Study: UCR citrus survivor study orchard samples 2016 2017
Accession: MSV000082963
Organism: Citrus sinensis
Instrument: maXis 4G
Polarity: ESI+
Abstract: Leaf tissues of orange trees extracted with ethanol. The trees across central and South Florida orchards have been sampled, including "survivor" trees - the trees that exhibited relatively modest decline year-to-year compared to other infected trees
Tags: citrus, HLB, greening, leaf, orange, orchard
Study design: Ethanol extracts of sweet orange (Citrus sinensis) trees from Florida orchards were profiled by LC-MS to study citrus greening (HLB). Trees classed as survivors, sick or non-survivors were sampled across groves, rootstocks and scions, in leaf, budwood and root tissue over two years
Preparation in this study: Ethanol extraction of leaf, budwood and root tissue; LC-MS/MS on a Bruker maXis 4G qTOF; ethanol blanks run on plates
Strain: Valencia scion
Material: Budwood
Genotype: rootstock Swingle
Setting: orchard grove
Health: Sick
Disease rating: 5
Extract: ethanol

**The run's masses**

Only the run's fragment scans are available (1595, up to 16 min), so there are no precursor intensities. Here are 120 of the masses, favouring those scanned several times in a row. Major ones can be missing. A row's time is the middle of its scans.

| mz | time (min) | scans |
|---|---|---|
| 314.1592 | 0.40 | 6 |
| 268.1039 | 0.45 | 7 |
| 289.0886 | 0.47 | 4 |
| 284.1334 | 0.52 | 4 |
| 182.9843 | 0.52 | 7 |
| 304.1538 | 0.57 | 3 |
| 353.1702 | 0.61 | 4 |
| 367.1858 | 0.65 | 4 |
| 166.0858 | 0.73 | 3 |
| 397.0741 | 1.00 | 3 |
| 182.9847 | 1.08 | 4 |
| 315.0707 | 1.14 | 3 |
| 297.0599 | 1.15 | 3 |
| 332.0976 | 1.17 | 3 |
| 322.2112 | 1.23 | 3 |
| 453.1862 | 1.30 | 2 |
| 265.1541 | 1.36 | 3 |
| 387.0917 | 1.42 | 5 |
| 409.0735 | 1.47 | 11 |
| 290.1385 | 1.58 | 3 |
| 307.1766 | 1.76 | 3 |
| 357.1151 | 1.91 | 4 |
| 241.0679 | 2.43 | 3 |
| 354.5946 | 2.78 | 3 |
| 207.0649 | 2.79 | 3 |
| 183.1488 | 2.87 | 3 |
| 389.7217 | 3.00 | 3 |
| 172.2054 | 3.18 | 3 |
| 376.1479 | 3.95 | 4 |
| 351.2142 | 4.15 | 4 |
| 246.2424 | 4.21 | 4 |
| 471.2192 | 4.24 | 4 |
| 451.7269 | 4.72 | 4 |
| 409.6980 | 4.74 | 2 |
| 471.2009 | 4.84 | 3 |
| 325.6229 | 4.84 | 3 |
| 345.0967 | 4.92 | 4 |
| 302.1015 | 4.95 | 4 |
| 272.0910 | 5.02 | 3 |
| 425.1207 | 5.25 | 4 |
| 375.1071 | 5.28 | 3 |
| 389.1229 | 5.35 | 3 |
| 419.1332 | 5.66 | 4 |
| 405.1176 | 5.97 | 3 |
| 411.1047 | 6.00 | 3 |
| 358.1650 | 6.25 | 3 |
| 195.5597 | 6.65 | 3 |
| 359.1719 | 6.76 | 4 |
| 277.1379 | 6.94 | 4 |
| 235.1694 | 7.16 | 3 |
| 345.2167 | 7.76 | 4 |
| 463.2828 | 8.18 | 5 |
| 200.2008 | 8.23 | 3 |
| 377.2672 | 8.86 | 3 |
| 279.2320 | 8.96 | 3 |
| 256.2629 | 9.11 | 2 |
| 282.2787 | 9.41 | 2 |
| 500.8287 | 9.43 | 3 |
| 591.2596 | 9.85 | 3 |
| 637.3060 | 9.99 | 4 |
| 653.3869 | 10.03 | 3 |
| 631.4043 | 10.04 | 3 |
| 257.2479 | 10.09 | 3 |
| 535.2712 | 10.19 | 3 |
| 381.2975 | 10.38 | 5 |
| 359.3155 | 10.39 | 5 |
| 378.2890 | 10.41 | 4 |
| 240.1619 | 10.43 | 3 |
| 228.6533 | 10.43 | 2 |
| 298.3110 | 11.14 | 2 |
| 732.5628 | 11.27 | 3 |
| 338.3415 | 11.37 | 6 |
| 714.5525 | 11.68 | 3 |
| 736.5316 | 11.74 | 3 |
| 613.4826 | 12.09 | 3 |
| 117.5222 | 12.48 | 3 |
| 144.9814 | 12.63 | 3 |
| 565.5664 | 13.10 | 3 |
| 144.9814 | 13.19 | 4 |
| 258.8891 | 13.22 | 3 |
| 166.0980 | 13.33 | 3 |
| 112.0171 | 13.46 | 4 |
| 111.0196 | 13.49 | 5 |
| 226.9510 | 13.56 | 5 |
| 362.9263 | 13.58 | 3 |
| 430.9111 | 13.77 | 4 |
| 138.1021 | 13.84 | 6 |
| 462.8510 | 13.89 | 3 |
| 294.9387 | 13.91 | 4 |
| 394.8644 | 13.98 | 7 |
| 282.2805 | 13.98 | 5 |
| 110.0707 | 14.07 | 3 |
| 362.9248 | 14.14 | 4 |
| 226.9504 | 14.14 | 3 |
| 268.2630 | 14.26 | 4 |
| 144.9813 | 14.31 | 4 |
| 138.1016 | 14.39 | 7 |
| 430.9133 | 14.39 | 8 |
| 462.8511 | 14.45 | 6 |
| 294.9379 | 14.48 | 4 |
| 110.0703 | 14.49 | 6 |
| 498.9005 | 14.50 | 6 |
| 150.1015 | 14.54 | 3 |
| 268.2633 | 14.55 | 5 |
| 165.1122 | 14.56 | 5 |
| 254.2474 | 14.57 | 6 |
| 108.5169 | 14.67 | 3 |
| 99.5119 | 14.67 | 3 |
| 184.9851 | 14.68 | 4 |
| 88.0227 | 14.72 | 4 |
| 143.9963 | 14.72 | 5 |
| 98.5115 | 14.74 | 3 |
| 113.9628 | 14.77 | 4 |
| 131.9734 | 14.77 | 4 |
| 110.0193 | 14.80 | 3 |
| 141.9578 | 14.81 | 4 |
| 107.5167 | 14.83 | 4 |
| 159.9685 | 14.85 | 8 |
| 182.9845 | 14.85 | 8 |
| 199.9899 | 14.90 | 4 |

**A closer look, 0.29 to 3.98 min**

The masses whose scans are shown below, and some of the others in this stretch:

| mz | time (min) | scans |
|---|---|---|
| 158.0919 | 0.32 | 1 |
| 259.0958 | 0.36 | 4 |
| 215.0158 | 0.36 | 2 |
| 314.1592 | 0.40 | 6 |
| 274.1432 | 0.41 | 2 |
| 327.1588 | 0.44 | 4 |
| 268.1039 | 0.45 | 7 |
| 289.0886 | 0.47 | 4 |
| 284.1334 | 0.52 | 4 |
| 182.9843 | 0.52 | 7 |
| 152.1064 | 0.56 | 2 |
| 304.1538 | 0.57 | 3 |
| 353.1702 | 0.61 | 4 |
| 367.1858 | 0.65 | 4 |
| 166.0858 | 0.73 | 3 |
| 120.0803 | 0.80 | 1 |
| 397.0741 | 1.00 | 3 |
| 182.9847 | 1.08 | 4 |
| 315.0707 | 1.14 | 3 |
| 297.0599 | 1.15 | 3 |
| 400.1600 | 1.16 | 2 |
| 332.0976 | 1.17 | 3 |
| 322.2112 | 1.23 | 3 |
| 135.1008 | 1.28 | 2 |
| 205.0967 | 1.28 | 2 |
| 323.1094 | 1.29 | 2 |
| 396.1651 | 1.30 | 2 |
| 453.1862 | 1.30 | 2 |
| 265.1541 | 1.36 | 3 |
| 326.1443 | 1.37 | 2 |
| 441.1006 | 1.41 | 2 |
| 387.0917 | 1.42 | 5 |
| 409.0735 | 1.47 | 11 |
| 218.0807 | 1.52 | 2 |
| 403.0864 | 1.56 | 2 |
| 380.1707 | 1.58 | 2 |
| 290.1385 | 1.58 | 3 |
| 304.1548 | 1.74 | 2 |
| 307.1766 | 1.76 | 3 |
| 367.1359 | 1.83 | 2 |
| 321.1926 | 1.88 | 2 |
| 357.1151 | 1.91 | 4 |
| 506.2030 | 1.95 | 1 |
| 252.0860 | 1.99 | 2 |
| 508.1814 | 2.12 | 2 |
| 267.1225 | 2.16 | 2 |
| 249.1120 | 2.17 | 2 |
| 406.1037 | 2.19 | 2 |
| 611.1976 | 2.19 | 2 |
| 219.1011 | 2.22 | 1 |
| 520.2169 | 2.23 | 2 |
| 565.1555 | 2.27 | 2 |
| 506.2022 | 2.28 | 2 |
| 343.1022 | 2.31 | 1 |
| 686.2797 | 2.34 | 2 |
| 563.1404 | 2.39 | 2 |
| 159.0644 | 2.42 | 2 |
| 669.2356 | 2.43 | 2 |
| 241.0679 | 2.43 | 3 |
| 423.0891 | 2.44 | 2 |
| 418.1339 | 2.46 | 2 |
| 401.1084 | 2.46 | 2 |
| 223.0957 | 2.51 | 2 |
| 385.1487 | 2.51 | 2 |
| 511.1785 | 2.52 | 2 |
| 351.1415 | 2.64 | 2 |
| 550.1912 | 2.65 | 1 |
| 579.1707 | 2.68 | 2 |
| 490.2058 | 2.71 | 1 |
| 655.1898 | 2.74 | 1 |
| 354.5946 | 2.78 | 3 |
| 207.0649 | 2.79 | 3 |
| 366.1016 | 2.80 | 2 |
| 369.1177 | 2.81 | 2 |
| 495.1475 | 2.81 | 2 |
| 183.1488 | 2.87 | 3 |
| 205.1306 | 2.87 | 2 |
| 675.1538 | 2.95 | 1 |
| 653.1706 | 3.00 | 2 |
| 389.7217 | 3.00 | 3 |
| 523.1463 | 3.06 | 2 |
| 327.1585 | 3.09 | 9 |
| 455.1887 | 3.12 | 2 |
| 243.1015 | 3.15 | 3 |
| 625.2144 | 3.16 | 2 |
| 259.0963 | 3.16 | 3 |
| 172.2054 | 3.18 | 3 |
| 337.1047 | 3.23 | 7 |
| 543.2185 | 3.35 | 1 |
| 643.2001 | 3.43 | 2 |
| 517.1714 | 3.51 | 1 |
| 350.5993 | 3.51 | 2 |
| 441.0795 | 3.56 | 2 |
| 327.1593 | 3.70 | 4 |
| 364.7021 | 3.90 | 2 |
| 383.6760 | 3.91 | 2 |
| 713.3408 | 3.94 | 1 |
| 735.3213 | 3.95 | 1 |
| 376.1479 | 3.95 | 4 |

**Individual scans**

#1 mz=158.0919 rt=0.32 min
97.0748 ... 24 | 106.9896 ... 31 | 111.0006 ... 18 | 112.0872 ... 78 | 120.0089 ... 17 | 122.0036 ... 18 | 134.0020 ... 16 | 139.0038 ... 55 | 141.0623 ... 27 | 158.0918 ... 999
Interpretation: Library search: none. No formula scored well. Neutral losses: CH2O2 to 112.0872.

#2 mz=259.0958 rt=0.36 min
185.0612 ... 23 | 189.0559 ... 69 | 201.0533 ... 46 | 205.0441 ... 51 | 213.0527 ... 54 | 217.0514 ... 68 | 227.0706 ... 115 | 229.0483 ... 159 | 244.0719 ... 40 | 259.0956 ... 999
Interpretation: Ion C15H15O4+, likely [M+H]+ of C15H14O4; structure open.
Assigned peaks: 259.0956 precursor; 229.0483 C13H9O4+ (C2H6 lost); 227.0706 C14H11O3+ (CH4O lost); 213.0527 C13H9O3+ (C2H6O lost); 201.0533 C12H9O3+ (C3H6O lost); 189.0559 C11H9O3+ (C4H6O lost)
Chance of each structure for C15H14O4 [M+H]+: Xanthoxyletin, COc1c2c(cc3oc(=O)ccc13)OC(C)(C)C=C2 0.24; 5-Methoxyseselin, COc1cc2c(c3oc(=O)ccc13)C=CC(C)(C)O2 0.07; not listed 0.69

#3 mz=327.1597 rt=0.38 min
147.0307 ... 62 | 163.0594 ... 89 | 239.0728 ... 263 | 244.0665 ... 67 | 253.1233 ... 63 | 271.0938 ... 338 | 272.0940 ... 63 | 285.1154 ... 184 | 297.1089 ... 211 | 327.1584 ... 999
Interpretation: Ion C20H23O4+, likely [M+H]+ of C20H22O4; structure open.

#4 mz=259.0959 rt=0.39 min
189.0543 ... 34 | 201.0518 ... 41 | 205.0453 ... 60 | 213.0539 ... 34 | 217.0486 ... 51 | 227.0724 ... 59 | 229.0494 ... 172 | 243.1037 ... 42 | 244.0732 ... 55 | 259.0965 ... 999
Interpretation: The ion is C15H15O4+. A better scan would help confirm this.
Assigned peaks: 259.0965 precursor; 229.0494 C13H9O4+ (C2H6 lost); 217.0486 C12H9O4+ (C3H6 lost); 213.0539 C13H9O3+ (C2H6O lost); 189.0543 C11H9O3+ (C4H6O lost)
Chance of each structure for C15H14O4 [M+H]+: 5-Methoxyseselin, COc1cc2c(c3oc(=O)ccc13)C=CC(C)(C)O2 0.06; Alloxanthoxyletin, COc1cc2oc(=O)ccc2c2c1C=CC(C)(C)O2 0.04; Xanthoxyletin, COc1c2c(cc3oc(=O)ccc13)OC(C)(C)C=C2 0.04; not listed 0.86

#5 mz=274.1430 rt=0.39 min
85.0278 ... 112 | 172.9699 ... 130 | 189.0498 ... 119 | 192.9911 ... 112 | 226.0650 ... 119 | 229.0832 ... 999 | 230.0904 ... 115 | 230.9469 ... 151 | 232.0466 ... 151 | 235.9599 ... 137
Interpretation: Ion formula probably C16H20NO3+. Some main peaks are unassigned, so the spectrum may be mixed.

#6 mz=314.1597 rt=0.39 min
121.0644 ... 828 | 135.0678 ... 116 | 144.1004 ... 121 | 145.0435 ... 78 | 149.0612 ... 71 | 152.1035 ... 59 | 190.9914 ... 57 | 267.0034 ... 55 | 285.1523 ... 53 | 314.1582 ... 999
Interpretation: Ion C15H24NO6+, likely [M+H]+ of C15H23NO6; structure open. A better scan would help confirm this.
Assigned peaks: 314.1582 precursor; 144.1004 C7H14NO2+; 121.0644 C8H9O+
Chance of each structure for C15H23NO6 [M+H]+: CNCCc1ccc(OC2OC(CO)C(O)C(O)C2O)cc1 (in silico) 0.17; not listed 0.83

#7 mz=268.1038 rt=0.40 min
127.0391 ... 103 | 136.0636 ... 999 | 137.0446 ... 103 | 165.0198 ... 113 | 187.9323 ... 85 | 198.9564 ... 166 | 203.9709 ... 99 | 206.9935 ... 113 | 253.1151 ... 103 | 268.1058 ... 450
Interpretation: Ion formula probably C10H14N5O4+. Class: Purine nucleosides.
Assigned peaks: 268.1058 precursor; 137.0446 C5H5N4O+; 127.0391 C6H7O3+
Chance of each structure for C10H13N5O4 [M+H]+: Adenosine, Nc1ncnc2c1ncn2C1OC(CO)C(O)C1O 0.22; not listed 0.78

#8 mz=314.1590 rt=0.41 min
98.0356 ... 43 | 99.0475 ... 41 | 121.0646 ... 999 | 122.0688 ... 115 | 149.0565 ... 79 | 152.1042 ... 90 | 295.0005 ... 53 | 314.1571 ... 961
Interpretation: The ion is C15H24NO6+. A better scan would help confirm this.
Assigned peaks: 314.1571 precursor; 121.0646 C8H9O+

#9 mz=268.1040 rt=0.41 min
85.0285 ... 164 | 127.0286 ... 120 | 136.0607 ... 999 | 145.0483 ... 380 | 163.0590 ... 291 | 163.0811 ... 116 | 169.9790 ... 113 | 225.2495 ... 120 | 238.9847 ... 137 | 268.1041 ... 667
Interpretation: Ion C10H14N5O4+, likely [M+H]+ of C10H13N5O4; structure open.
Assigned peaks: 268.1041 precursor; 163.0811 C4H11N4O3+; 145.0483 C6H9O4+; 85.0285 C4H5O2+

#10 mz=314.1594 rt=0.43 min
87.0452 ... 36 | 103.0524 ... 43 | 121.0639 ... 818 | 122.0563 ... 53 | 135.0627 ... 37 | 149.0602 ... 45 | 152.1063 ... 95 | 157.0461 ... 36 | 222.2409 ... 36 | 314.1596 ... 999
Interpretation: Ion formula probably C15H24NO6+.
Assigned peaks: 314.1596 precursor; 152.1063 C9H14NO+; 149.0602 C9H9O2+; 121.0639 C8H9O+; 87.0452 C4H7O2+
Chance of each structure for C15H23NO6 [M+H]+: COc1ccc(CNCC2OC(CO)C(O)C(O)C2O)cc1 0.08; CNCCc1ccc(OC2OC(CO)C(O)C(O)C2O)cc1 (in silico) 0.05; COc1ccc(CNC2C(O)C(CO)OC(OC)C2O)cc1 0.04; not listed 0.83

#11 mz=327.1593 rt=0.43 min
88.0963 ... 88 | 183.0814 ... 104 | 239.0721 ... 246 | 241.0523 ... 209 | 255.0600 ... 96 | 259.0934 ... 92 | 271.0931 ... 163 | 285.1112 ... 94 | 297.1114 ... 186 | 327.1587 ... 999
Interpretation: Ion C20H23O4+, likely [M+H]+ of C20H22O4; structure open.

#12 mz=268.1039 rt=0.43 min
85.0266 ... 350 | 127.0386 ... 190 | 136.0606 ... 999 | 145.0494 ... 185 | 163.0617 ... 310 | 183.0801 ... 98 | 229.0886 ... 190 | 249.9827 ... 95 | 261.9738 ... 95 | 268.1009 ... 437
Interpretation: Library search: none. No formula scored well. Neutral losses: C5H8O4 to 136.0606.

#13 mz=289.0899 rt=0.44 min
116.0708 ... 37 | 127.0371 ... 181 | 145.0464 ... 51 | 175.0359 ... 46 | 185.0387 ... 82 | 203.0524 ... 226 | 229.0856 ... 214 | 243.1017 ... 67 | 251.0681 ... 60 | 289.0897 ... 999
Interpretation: The ion is C12H17O8+. A better scan would help confirm this.

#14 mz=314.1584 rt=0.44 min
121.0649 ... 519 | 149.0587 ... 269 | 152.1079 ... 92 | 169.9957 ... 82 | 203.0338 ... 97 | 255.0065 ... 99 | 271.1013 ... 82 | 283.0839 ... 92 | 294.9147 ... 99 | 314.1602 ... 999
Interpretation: The ion is C15H24NO6+. A better scan would help confirm this.

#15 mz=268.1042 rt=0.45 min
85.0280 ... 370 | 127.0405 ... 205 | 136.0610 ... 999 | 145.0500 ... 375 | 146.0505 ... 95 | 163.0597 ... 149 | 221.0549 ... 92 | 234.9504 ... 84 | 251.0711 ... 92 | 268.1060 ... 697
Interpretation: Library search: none. No formula scored well. Neutral losses: C5H8O4 to 136.0610.

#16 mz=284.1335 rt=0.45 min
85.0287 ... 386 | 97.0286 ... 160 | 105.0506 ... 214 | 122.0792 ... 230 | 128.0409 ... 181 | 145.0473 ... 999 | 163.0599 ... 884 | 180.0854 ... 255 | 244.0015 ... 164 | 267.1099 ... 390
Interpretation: Ion formula probably C10H22NO8+. A better scan would help confirm this. Some main peaks are unassigned, so the spectrum may be mixed.

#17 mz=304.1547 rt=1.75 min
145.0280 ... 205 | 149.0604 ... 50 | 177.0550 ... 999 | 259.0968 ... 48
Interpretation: The ion is C17H22NO4+.
Assigned peaks: 259.0968 C15H15O4+ (C2H7N lost); 177.0550 C10H9O3+; 149.0604 C9H9O2+; 145.0280 C9H5O2+

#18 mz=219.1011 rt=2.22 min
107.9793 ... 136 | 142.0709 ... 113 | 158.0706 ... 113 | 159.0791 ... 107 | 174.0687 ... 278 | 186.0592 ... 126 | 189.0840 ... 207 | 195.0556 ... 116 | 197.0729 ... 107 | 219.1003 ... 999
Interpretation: Ion formula probably C13H15O3+.

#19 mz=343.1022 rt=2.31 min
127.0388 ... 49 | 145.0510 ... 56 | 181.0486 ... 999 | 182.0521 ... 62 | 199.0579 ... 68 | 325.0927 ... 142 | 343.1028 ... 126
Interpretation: The ion is C15H19O9+.
Assigned peaks: 343.1028 precursor; 325.0927 C15H17O8+ (H2O lost); 181.0486 C9H9O4+; 127.0388 C6H7O3+

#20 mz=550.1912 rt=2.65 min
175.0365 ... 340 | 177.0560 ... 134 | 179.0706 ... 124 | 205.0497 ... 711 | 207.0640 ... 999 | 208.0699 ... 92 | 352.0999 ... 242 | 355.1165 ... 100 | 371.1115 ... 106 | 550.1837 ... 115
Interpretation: Ion C26H32NO12+, likely [M+H]+ of C26H31NO12; structure open.
Assigned peaks: 371.1115 C20H19O7+; 355.1165 C20H19O6+; 207.0640 C11H11O4+; 205.0497 C11H9O4+; 179.0706 C10H11O3+
Chance of each structure for C26H31NO12 [M+H]+: COc1cc(C(O)C(CO)Oc2c(OC)cc(C=CC(=O)NC(CCC(=O)O)C(=O)O)cc2OC)ccc1O (in silico) 0.15; not listed 0.85

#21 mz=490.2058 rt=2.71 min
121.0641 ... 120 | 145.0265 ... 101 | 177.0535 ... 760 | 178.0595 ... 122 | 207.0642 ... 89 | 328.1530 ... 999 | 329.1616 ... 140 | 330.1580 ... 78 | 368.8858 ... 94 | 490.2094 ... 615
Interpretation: Ion C25H32NO9+, likely [M+H]+ of C25H31NO9; structure open.
Assigned peaks: 490.2094 precursor; 328.1530 C19H22NO4+; 207.0642 C11H11O4+; 177.0535 C10H9O3+; 121.0641 C8H9O+

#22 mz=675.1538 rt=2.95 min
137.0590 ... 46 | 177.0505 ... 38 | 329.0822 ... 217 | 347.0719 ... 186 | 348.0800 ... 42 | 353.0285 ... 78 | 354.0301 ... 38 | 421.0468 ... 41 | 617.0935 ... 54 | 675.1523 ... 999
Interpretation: Ion C29H32NaO17+, likely [M+Na]+ of C29H32O17; structure open.
Assigned peaks: 675.1523 precursor; 177.0505 C8H10NaO3+; 137.0590 C8H9O2+
Chance of each structure for C29H32O17 [M+Na]+: COc1cc(-c2oc3c(OC)c(O)cc(O)c3c(=O)c2OC2OC(COC(=O)CC(C)(O)CC(=O)O)C(O)C(O)C2O)ccc1O 0.43; COc1c(OC2OC(COC(=O)CC(C)(O)CC(=O)O)C(O)C(O)C2O)c(OC)c2oc(-c3ccc(O)c(O)c3)cc(=O)c2c1O (in silico) 0.03; not listed 0.54

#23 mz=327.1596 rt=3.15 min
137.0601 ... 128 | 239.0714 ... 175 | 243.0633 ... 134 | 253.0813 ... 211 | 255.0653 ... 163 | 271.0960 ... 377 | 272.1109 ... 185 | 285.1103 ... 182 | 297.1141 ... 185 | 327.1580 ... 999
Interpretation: Ion C20H23O4+, likely [M+H]+ of C20H22O4; structure open.

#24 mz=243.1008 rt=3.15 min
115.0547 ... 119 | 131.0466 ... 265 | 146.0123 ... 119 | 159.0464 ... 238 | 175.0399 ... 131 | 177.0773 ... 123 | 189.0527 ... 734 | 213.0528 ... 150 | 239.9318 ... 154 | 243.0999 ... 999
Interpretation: Ion C15H15O3+, likely [M+H]+ of C15H14O3; structure open.

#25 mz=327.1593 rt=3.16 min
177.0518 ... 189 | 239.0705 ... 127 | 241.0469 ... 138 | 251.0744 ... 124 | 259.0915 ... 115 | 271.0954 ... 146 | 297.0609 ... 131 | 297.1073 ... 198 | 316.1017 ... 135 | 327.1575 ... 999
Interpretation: Ion formula probably C20H23O4+.

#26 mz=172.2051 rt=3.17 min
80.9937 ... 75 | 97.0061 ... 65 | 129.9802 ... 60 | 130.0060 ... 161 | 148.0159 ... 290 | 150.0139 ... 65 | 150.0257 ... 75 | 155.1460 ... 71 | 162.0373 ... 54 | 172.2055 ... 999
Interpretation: Ion formula probably C11H26N+. A better scan would help confirm this.

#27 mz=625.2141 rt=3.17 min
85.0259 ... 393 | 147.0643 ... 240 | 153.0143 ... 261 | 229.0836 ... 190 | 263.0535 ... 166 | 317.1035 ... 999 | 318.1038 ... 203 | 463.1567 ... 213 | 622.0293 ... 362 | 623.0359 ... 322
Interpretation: The ion is C29H37O15+.
Assigned peaks: 463.1567 C23H27O10+; 317.1035 C17H17O6+; 263.0535 C13H11O6+; 229.0836 C14H13O3+; 147.0643 C6H11O4+
Chance of each structure for C29H36O15 [M+H]+: Methyl hesperidin, COc1ccc(C2CC(=O)c3c(O)cc(OC4OC(COC5OC(C)C(O)C(O)C5O)C(O)C(O)C4O)cc3O2)cc1OC 0.10; Methyl hesperidine, AldrichCPR, COc1ccc(C2CC(=O)c3c(OC)cc(OC4OC(COC5OC(C)C(O)C(O)C5O)C(O)C(O)C4O)cc3O2)cc1O 0.08; not listed 0.82

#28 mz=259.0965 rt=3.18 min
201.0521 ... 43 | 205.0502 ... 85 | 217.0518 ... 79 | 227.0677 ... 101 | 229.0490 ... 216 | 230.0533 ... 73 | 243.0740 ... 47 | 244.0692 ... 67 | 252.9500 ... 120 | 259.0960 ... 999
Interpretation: The ion is C15H15O4+. Possibly formed in the source.

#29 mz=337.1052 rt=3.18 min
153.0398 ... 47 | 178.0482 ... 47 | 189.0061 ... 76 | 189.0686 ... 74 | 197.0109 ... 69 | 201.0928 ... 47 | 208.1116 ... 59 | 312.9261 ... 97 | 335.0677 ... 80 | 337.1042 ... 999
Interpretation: Ion formula probably C20H17O5+. A better scan would help confirm this.

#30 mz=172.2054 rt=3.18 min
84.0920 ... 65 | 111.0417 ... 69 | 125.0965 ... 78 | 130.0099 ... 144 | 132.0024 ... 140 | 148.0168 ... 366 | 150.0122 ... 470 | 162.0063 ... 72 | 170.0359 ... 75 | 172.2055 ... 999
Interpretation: Ion formula probably C11H26N+. A better scan would help confirm this. Some main peaks are unassigned, so the spectrum may be mixed.

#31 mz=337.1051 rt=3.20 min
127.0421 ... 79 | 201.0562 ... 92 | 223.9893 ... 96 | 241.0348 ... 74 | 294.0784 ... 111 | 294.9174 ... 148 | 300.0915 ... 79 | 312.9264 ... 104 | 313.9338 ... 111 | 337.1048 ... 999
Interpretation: Ion formula probably C20H17O5+. A better scan would help confirm this.

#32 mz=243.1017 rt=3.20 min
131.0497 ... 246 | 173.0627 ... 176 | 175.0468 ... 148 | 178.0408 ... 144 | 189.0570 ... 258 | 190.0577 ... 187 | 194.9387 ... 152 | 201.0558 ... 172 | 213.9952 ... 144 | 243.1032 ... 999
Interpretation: Ion formula probably C15H15O3+.

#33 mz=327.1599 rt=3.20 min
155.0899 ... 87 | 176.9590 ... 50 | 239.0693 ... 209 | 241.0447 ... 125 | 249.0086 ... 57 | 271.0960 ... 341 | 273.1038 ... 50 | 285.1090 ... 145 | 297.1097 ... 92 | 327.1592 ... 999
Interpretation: The ion is C20H23O4+.

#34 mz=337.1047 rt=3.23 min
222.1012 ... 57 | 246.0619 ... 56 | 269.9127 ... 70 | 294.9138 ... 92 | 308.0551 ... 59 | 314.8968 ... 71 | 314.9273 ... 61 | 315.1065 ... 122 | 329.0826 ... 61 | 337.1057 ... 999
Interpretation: Ion formula probably C20H17O5+. A better scan would help confirm this.

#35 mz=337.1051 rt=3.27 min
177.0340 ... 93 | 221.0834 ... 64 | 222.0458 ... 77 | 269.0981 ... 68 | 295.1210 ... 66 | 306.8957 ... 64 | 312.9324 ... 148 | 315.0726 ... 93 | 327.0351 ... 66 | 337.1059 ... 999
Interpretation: Ion formula probably C20H17O5+. A better scan would help confirm this.

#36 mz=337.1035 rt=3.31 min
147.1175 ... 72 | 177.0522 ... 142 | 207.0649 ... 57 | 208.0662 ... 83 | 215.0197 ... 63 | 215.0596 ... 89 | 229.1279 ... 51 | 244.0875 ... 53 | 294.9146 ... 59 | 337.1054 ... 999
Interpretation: Ion formula probably C20H17O5+. A better scan would help confirm this.

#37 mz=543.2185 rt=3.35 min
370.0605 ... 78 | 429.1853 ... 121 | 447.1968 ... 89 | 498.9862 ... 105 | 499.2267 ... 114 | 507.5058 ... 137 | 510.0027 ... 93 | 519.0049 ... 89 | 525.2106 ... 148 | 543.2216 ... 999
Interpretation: Ion formula probably C27H36NaO10+.

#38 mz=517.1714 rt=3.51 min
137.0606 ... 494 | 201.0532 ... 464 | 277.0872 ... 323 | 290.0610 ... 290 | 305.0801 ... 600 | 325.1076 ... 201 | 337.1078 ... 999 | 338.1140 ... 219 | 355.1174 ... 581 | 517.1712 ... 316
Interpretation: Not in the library, but it fragments like a known compound (COc1cc(C2Oc3c(OC)cc(C=CC(=O)OC4CC(O)(C(=O)O)CC(O)C4O)cc3C2CO)ccc1O) offset by -30.0106 = -CH2O. Likely C26H28O11, observed as [M+H]+. Treat the relationship as a lead only.
Assigned peaks: 517.1712 precursor; 355.1174 C20H19O6+; 337.1078 C20H17O5+; 325.1076 C19H17O5+; 305.0801 C19H13O4+; 277.0872 C18H13O3+; 201.0532 C12H9O3+; 137.0606 C8H9O2+

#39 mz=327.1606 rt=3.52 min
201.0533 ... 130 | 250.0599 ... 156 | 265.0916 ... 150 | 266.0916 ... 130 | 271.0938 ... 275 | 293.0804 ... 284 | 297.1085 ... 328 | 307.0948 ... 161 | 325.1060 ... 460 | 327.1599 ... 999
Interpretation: Ion formula probably C20H23O4+. A better scan would help confirm this. Some main peaks are unassigned, so the spectrum may be mixed.

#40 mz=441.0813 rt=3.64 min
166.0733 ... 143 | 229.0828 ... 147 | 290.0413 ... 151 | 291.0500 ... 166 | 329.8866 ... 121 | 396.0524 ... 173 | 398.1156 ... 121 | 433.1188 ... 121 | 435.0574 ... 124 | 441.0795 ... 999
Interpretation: Ion formula probably C20H18NaO10+. A better scan would help confirm this.

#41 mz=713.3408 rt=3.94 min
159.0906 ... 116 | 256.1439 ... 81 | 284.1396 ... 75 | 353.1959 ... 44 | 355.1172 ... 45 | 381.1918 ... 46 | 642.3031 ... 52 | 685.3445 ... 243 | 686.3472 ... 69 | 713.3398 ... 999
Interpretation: Ion C37H45N8O7+, likely [M+H]+ of C37H44N8O7; structure open. Class: Carboxylic acids and derivatives.
Assigned peaks: 713.3398 precursor; 685.3445 C36H45N8O6+ (CO lost); 642.3031 C34H40N7O6+ (C3H5NO lost); 284.1396 C16H18N3O2+; 256.1439 C15H18N3O+; 159.0906 C10H11N2+
Chance of each structure for C37H44N8O7 [M+H]+: CC1NC(=O)CNC(=O)CNC(=O)C(Cc2ccccc2)NC(=O)C(Cc2c[nH]c3ccccc23)NC(=O)C2CCCN2C(=O)C2CCCN2C1=O (in silico) 0.21; not listed 0.79

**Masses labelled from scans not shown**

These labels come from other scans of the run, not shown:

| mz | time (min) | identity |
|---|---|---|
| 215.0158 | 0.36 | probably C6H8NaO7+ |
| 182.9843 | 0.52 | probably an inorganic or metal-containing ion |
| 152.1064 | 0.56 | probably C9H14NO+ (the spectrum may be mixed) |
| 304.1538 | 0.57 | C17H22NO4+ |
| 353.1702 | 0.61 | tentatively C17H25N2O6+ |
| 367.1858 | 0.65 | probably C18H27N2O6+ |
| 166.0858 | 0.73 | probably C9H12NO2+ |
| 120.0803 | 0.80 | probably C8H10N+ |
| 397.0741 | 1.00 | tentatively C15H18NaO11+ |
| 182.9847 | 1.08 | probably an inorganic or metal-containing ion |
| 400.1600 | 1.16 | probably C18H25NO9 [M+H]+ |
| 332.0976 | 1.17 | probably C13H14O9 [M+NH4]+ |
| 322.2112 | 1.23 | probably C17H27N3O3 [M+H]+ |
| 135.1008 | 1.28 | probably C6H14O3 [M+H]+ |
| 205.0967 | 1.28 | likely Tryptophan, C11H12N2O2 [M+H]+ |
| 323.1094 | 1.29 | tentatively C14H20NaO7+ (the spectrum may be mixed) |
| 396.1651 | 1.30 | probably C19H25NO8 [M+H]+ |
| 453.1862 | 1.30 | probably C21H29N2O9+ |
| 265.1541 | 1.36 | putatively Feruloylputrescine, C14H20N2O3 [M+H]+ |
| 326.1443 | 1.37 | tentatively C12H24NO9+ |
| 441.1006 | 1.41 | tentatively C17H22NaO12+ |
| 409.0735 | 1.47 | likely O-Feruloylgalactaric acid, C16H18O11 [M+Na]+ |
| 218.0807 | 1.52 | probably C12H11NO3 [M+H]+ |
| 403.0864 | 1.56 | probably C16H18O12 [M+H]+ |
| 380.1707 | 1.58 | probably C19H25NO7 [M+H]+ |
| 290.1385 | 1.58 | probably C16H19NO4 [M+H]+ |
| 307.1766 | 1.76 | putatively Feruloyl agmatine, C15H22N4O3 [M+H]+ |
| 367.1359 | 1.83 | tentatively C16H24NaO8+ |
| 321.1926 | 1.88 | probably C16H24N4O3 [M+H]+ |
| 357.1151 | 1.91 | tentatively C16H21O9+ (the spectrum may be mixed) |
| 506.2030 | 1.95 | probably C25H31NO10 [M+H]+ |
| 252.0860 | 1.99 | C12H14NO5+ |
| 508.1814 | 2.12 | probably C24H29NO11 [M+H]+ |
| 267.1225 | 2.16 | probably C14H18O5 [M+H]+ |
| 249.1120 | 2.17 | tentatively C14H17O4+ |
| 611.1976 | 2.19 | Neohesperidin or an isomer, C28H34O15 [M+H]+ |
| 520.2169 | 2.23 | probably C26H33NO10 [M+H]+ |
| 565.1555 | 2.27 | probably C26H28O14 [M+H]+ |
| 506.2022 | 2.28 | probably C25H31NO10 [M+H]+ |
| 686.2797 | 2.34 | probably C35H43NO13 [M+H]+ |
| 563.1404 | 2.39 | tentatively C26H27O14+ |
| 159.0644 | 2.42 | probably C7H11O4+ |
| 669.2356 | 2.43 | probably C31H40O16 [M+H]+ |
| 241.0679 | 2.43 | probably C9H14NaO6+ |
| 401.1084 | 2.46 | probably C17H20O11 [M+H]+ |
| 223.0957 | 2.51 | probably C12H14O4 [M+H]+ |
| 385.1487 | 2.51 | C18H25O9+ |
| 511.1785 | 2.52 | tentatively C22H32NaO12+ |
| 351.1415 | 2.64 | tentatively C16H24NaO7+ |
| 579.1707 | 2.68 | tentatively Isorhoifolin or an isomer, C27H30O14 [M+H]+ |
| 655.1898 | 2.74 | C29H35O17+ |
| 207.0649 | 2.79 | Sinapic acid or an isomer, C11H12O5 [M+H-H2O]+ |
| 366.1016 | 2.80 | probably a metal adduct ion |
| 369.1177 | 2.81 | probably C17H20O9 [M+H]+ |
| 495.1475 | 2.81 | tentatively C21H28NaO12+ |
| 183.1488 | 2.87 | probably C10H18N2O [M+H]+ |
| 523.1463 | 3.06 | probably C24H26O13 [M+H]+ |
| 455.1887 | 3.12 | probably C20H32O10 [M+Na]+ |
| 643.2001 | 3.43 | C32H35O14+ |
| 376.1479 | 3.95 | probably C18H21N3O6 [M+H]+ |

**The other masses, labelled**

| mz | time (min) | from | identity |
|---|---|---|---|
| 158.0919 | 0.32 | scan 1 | unknown |
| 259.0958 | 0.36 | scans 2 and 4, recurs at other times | probably C15H14O4 [M+H]+ (perhaps background, or a peak's tail) |
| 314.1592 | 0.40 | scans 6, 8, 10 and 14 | probably C15H23NO6 [M+H]+ |
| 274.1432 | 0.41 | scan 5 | tentatively C16H20NO3+ (the spectrum may be mixed) |
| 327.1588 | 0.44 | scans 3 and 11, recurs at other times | probably C20H22O4 [M+H]+ (perhaps background, or a peak's tail) |
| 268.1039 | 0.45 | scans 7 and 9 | probably C10H13N5O4 [M+H]+ |
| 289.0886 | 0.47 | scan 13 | probably C12H17O8+ |
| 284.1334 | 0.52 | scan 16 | tentatively C10H22NO8+ (the spectrum may be mixed) |
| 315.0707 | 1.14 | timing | probably [M+H]+ of the molecule that gives 332.0976 (C13H14O9) |
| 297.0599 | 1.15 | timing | probably [M+H-H2O]+ of the molecule that gives 332.0976 (C13H14O9) |
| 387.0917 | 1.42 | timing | probably [M+H]+ of the molecule that gives 409.0735 (likely O-Feruloylgalactaric acid) |
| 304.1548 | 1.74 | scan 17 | C17H22NO4+ |
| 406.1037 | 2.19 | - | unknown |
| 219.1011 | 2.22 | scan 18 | tentatively C13H15O3+ |
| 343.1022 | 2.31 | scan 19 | C15H19O9+ |
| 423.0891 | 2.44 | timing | probably [M+Na]+ of the molecule that gives 401.1084 (C17H20O11) |
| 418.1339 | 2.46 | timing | probably [M+NH4]+ of the molecule that gives 401.1084 (C17H20O11) |
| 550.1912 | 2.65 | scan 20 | probably C26H31NO12 [M+H]+ |
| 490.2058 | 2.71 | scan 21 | probably C25H31NO9 [M+H]+ |
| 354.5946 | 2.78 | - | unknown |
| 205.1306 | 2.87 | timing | probably [M+Na]+ of the molecule that gives 183.1488 (C10H18N2O) |
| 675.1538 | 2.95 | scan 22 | probably C29H32O17 [M+Na]+ |
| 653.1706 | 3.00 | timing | probably [M+H]+ of the molecule that gives 675.1538 (C29H32O17) |
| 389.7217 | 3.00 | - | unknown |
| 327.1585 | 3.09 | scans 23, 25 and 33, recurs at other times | probably C20H22O4 [M+H]+ (perhaps background, or a peak's tail) |
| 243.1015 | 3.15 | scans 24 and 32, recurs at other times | probably C15H14O3 [M+H]+ (perhaps background, or a peak's tail) |
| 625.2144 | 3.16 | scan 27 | C29H37O15+ |
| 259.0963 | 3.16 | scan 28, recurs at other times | probably C15H15O4+ (perhaps background, or a peak's tail) |
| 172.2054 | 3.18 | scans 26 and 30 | tentatively C11H26N+ |
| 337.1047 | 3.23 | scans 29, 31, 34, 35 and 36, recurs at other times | tentatively C20H17O5+ (perhaps background, or a peak's tail) |
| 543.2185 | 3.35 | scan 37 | tentatively C27H36NaO10+ |
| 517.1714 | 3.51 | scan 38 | probably C26H28O11 [M+H]+ |
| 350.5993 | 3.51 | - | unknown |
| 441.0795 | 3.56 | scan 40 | tentatively C20H18NaO10+ |
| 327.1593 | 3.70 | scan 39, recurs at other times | tentatively C20H23O4+ (the spectrum may be mixed) (perhaps background, or a peak's tail) |
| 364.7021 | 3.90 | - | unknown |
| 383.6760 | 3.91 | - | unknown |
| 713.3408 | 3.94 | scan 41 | probably C37H44N8O7 [M+H]+ |
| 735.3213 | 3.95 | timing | probably [M+Na]+ of the molecule that gives 713.3408 (C37H44N8O7) |

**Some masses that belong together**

- At 1.17 min, 3 masses probably come from one molecule, C13H14O9: 332.0976 [M+NH4]+, 315.0707 [M+H]+ and 297.0599 [M+H-H2O]+.
- At 1.47 min, 2 masses probably come from one molecule, likely O-Feruloylgalactaric acid (C16H18O11): 409.0735 [M+Na]+ and 387.0917 [M+H]+.
- At 2.46 min, 3 masses probably come from one molecule, C17H20O11: 401.1084 [M+H]+, 423.0891 [M+Na]+ and 418.1339 [M+NH4]+.
- At 2.87 min, 2 masses probably come from one molecule, C10H18N2O: 183.1488 [M+H]+ and 205.1306 [M+Na]+.
- At 2.95 min, 2 masses probably come from one molecule, C29H32O17: 675.1538 [M+Na]+ and 653.1706 [M+H]+.
- At 3.94 min, 2 masses probably come from one molecule, C37H44N8O7: 713.3408 [M+H]+ and 735.3213 [M+Na]+.